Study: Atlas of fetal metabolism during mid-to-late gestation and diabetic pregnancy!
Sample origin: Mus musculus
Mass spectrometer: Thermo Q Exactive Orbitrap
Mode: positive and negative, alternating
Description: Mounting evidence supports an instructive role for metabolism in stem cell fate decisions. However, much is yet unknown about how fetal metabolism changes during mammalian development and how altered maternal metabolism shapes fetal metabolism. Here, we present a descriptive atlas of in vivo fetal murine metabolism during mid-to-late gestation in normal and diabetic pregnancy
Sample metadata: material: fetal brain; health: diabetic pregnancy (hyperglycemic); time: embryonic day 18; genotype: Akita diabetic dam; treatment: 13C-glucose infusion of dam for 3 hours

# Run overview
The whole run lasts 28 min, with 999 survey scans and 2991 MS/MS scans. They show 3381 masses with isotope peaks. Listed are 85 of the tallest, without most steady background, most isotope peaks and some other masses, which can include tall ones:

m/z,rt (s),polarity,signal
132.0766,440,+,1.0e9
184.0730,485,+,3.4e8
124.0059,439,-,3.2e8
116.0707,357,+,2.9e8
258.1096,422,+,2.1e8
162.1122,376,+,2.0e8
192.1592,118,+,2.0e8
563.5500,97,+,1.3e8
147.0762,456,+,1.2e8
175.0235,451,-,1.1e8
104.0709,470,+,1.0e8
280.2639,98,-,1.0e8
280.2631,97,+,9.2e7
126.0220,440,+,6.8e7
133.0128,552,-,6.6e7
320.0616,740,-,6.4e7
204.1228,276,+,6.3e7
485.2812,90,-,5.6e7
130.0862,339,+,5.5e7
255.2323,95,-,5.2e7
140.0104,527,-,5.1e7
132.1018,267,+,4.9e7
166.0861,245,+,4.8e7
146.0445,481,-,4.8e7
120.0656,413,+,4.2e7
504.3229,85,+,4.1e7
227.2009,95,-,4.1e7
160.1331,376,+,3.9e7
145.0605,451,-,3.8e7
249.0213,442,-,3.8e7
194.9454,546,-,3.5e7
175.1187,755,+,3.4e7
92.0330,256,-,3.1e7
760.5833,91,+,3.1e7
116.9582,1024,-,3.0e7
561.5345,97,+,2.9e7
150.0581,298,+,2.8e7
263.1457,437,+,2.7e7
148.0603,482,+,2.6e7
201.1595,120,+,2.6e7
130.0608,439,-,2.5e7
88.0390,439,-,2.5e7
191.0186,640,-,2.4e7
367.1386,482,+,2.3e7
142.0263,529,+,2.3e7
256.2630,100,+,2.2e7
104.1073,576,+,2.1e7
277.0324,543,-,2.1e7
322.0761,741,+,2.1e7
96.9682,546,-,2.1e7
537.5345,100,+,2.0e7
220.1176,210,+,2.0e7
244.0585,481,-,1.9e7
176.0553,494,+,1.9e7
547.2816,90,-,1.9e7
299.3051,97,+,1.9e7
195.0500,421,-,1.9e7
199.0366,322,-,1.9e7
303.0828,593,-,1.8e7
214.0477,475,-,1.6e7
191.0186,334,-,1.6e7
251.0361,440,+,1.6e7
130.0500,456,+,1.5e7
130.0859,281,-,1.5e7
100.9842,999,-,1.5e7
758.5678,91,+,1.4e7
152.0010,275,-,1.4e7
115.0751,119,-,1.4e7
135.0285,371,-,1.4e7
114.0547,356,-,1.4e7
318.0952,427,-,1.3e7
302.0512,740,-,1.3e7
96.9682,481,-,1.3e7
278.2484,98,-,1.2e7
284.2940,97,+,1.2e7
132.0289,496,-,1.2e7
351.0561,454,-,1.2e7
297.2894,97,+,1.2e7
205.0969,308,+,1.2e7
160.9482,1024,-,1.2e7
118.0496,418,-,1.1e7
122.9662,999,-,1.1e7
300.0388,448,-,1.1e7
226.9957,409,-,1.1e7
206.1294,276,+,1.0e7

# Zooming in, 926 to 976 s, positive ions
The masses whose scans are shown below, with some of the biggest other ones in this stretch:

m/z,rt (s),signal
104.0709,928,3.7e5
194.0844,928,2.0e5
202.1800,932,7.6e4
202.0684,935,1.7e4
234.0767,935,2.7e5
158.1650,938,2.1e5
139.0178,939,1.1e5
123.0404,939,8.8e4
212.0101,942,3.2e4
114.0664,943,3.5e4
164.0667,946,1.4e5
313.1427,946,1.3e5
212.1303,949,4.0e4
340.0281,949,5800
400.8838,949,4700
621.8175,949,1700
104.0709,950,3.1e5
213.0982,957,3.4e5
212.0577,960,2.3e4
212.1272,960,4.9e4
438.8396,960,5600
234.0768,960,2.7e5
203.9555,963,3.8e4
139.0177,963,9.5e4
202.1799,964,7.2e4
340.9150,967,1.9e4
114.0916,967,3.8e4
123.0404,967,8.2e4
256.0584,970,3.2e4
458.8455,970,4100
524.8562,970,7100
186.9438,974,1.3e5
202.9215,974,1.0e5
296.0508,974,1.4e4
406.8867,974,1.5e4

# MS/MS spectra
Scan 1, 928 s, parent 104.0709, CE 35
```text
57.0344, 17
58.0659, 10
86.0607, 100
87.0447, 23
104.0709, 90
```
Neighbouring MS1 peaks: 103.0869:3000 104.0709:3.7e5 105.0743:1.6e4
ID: Tentatively 3-aminoisobutanoic acid, CC(CN)C(=O)O (C4H9NO2, [M+H]+).
Peaks:
- m/z 57.0344 C3H5O+ (loss of CH5NO)
- m/z 58.0659 C3H8N+ (loss of CH2O2)
- m/z 86.0607 C4H8NO+ (loss of H2O)
- m/z 87.0447 C4H7O2+ (loss of NH3)
- m/z 104.0709 C4H10NO2+ precursor
Candidates for C4H9NO2 [M+H]+, with the chance of each:
- 3-aminoisobutanoic acid, CC(CN)C(=O)O: 0.62
- not listed: 0.38

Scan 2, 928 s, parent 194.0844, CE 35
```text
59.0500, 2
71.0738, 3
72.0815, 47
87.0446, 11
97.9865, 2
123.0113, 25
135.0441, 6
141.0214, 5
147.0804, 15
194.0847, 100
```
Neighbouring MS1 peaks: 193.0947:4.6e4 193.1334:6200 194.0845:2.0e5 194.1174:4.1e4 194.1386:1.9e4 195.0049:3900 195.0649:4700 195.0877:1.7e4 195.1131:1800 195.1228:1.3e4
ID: Tentative composition C7H16NO3S+.
Peaks:
- m/z 59.0500 C3H7O+ (loss of C4H9NO2S)
- m/z 72.0815 C4H10N+ (loss of C3H6O3S)
- m/z 87.0446 C4H7O2+ (loss of C3H9NOS)
- m/z 123.0113 C3H7O3S+ (loss of C4H9N)
- m/z 194.0847 C7H16NO3S+ precursor

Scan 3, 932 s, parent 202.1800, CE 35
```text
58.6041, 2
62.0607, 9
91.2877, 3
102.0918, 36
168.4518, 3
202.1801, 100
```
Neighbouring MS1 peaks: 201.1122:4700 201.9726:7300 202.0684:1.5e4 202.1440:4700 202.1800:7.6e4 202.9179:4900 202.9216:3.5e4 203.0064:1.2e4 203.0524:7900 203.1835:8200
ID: Likely 4-Hydroxy-1-(2-hydroxyethyl)-2,2,6,6-tetramethylpiperidine, CC1(C)CC(O)CC(C)(C)N1CCO or a close isomer (C11H23NO2, [M+H]+). The spectrum may be mixed.
Peaks:
- m/z 62.0607 C2H8NO+ (loss of C9H16O)
- m/z 102.0918 C5H12NO+ (loss of C6H12O)
- m/z 202.1801 C11H24NO2+ precursor
Candidates for C11H23NO2 [M+H]+, with the chance of each:
- 4-Hydroxy-1-(2-hydroxyethyl)-2,2,6,6-tetramethylpiperidine, CC1(C)CC(O)CC(C)(C)N1CCO: 0.35
- not listed: 0.65

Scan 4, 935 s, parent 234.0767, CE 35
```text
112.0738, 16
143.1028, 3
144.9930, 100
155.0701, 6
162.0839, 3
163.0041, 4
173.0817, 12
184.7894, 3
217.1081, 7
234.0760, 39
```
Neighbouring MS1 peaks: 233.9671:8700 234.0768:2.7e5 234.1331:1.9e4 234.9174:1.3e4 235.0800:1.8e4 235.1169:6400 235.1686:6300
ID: Tentatively C[N+](C)(CCO)CCCS(=O)(=O)[O-] (C7H17NO4S, [M+Na]+). Class: Organic sulfonic acids and derivatives.
Peaks:
- m/z 112.0738 C4H11NNaO+ (loss of C3H6O3S)
- m/z 144.9930 C3H6NaO3S+ (loss of C4H11NO)
- m/z 163.0041 C3H8NaO4S+ (loss of C4H9N)
- m/z 234.0760 C7H17NNaO4S+ precursor
Candidates for C7H17NO4S [M+Na]+, with the chance of each:
- C[N+](C)(CCO)CCCS(=O)(=O)[O-]: 0.59
- not listed: 0.41

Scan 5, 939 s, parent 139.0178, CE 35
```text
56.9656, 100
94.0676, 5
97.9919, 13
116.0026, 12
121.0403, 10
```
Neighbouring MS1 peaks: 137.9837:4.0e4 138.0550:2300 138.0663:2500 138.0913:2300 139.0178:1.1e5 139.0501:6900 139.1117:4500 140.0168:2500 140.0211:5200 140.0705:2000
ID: Likely calcium adduct ion: CaC4H7N2O+. A better scan would help confirm this.

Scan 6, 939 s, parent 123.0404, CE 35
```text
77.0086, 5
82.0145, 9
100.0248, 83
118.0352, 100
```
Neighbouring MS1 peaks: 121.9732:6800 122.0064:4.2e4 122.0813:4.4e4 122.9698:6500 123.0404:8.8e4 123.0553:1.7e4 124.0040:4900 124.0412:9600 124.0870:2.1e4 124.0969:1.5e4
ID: Likely magnesium adduct ion: MgC4H7N2O+.

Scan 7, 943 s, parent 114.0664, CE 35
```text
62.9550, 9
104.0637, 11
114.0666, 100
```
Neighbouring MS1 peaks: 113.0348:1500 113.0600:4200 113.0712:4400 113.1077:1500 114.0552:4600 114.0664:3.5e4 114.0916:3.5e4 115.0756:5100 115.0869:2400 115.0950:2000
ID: Tentative composition C4H8N3O+. This ion alone may not settle the call. The spectrum may be mixed.

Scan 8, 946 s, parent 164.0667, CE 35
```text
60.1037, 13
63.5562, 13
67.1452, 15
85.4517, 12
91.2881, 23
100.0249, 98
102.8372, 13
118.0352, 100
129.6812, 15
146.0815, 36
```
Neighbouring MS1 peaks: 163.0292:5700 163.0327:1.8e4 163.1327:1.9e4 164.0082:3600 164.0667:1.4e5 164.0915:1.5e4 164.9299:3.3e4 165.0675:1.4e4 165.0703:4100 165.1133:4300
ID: Likely magnesium adduct ion: MgC6H10N3O+.

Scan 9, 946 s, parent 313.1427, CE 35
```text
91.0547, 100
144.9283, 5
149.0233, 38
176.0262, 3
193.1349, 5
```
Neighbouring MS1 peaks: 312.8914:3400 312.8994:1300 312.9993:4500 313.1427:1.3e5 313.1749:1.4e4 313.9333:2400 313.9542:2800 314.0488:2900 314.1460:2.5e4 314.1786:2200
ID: [M+H]+ of C19H20O4; a weak lead is Benzyl butyl phthalate, CCCCOC(=O)c1ccccc1C(=O)OCc1ccccc1 or something close to it. This spectrum alone may not be enough to confirm it.
Peaks:
- m/z 91.0547 C7H7+
- m/z 149.0233 C8H5O3+ (loss of C11H16O)

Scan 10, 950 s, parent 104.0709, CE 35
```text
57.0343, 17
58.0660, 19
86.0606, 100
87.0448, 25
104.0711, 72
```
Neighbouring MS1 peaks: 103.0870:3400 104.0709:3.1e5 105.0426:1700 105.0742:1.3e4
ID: Tentatively 3-aminoisobutanoic acid, CC(CN)C(=O)O (C4H9NO2, [M+H]+).
Peaks:
- m/z 57.0343 C3H5O+ (loss of CH5NO)
- m/z 58.0660 C3H8N+ (loss of CH2O2)
- m/z 86.0606 C4H8NO+ (loss of H2O)
- m/z 87.0448 C4H7O2+ (loss of NH3)
- m/z 104.0711 C4H10NO2+ precursor
Candidates for C4H9NO2 [M+H]+, with the chance of each:
- 3-aminoisobutanoic acid, CC(CN)C(=O)O: 0.62
- not listed: 0.38

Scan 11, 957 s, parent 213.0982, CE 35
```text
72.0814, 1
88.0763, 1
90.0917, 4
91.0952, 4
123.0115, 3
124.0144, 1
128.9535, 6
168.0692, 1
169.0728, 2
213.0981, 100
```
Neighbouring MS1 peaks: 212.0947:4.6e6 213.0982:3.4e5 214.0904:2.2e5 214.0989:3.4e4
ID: Composition C7H18NO4S+; not identified further. The selected precursor is its M+1 isotope peak.

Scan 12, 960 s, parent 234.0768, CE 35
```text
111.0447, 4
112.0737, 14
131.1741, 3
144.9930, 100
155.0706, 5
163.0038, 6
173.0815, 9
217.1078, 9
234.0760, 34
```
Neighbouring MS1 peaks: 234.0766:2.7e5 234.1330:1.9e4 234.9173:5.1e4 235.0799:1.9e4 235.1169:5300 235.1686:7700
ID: Tentatively C[N+](C)(CCO)CCCS(=O)(=O)[O-] (C7H17NO4S, [M+Na]+). Class: Organic sulfonic acids and derivatives.
Peaks:
- m/z 112.0737 C4H11NNaO+ (loss of C3H6O3S)
- m/z 144.9930 C3H6NaO3S+ (loss of C4H11NO)
- m/z 163.0038 C3H8NaO4S+ (loss of C4H9N)
- m/z 234.0760 C7H17NNaO4S+ precursor
Candidates for C7H17NO4S [M+Na]+, with the chance of each:
- C[N+](C)(CCO)CCCS(=O)(=O)[O-]: 0.59
- not listed: 0.41

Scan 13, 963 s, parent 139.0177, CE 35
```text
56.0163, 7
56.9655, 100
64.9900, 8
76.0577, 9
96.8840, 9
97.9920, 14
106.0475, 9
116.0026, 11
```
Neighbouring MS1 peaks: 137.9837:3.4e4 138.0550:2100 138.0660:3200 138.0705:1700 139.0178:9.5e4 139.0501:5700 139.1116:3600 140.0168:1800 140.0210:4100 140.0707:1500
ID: Likely calcium adduct ion: CaC4H7N2O+. A better scan would help confirm this.

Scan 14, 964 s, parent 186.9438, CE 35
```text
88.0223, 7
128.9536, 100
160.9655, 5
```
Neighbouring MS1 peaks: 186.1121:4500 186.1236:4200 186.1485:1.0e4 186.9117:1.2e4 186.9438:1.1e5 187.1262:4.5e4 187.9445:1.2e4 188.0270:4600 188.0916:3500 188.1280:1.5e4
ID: Likely inorganic or metal-containing ion.

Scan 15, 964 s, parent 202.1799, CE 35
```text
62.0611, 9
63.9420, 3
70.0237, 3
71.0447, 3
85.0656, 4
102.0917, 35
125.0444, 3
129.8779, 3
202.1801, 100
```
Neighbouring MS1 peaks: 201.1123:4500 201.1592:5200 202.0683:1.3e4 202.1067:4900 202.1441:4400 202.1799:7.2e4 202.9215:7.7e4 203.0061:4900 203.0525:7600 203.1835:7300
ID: Tentatively 4-Hydroxy-1-(2-hydroxyethyl)-2,2,6,6-tetramethylpiperidine, CC1(C)CC(O)CC(C)(C)N1CCO (C11H23NO2, [M+H]+). A better scan would help confirm this. The spectrum may be mixed.
Peaks:
- m/z 85.0656 C5H9O+ (loss of C6H15NO)
- m/z 102.0917 C5H12NO+ (loss of C6H12O)
- m/z 202.1801 C11H24NO2+ precursor
Candidates for C11H23NO2 [M+H]+, with the chance of each:
- 4-Hydroxy-1-(2-hydroxyethyl)-2,2,6,6-tetramethylpiperidine, CC1(C)CC(O)CC(C)(C)N1CCO: 0.63
- 1-(2-hydroxyethyl)-2,2,5,6-tetramethylpiperidin-4-ol, CC1C(O)CC(C)(C)N(CCO)C1C: 0.04
- not listed: 0.33

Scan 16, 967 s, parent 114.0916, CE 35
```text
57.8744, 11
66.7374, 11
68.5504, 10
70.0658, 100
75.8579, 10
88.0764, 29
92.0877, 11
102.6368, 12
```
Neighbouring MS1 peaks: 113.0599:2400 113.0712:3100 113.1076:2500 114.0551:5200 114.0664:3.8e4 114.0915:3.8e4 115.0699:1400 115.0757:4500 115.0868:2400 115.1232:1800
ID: Likely formula C6H11NO ([M+H]+, ion C6H12NO+). The spectrum may be mixed.
Peaks:
- m/z 70.0658 C4H8N+ (loss of C2H4O)
- m/z 88.0764 C4H10NO+ (loss of C2H2)
Candidates for C6H11NO [M+H]+, with the chance of each:
- 2,4,5-trimethyl-2,5-dihydro-1,3-oxazole, CC1=NC(C)OC1C: 0.26
- not listed: 0.74

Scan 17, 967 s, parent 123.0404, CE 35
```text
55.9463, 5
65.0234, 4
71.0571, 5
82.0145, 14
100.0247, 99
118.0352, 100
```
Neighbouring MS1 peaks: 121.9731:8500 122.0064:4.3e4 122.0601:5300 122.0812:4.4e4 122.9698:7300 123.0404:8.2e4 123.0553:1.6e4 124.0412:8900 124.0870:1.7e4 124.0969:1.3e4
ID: Likely magnesium adduct ion: MgC4H7N2O+.

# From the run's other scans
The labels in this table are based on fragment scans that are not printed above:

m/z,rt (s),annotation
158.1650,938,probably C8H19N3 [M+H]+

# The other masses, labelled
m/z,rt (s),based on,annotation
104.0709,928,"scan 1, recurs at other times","tentatively 3-aminoisobutanoic acid, C4H9NO2 [M+H]+ (perhaps background, or a peak's tail)"
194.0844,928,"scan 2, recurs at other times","tentatively C7H16NO3S+ (perhaps background, or a peak's tail)"
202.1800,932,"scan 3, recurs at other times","likely 4-Hydroxy-1-(2-hydroxyethyl)-2,2,6,6-tetramethylpiperidine or an isomer, C11H23NO2 [M+H]+ (the spectrum may be mixed), usually a lab contaminant (perhaps background, or a peak's tail)"
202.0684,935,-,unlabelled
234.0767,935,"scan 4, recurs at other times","tentatively C[N+](C)(CCO)CCCS(=O)(=O)[O-], C7H17NO4S [M+Na]+, usually a lab contaminant (perhaps background, or a peak's tail)"
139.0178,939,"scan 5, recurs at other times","probably a calcium adduct ion (perhaps background, or a peak's tail)"
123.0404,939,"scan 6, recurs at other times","probably a magnesium adduct ion (perhaps background, or a peak's tail)"
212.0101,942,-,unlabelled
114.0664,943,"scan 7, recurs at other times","tentatively C4H8N3O+ (the spectrum may be mixed) (perhaps background, or a peak's tail)"
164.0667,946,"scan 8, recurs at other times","probably a magnesium adduct ion (perhaps background, or a peak's tail)"
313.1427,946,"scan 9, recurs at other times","tentatively Benzyl butyl phthalate or an isomer, C19H20O4 [M+H]+, usually a lab contaminant (perhaps background, or a peak's tail)"
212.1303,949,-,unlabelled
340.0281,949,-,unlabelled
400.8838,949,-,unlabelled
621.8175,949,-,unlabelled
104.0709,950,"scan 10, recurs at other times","tentatively 3-aminoisobutanoic acid, C4H9NO2 [M+H]+ (perhaps background, or a peak's tail)"
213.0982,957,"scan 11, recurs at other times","perhaps an isotope peak of C7H18NO4S+ (perhaps background, or a peak's tail)"
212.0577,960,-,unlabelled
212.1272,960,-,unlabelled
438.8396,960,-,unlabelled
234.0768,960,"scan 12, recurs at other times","tentatively C[N+](C)(CCO)CCCS(=O)(=O)[O-], C7H17NO4S [M+Na]+, usually a lab contaminant (perhaps background, or a peak's tail)"
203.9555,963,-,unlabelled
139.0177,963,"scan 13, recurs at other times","probably a calcium adduct ion (perhaps background, or a peak's tail)"
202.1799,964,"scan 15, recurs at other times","tentatively 4-Hydroxy-1-(2-hydroxyethyl)-2,2,6,6-tetramethylpiperidine, C11H23NO2 [M+H]+ (the spectrum may be mixed), usually a lab contaminant (perhaps background, or a peak's tail)"
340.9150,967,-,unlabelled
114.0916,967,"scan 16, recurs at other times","probably C6H11NO [M+H]+ (the spectrum may be mixed) (perhaps background, or a peak's tail)"
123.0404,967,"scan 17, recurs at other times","probably a magnesium adduct ion (perhaps background, or a peak's tail)"
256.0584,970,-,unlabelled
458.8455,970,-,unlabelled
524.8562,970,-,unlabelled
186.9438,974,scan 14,probably an inorganic or metal-containing ion
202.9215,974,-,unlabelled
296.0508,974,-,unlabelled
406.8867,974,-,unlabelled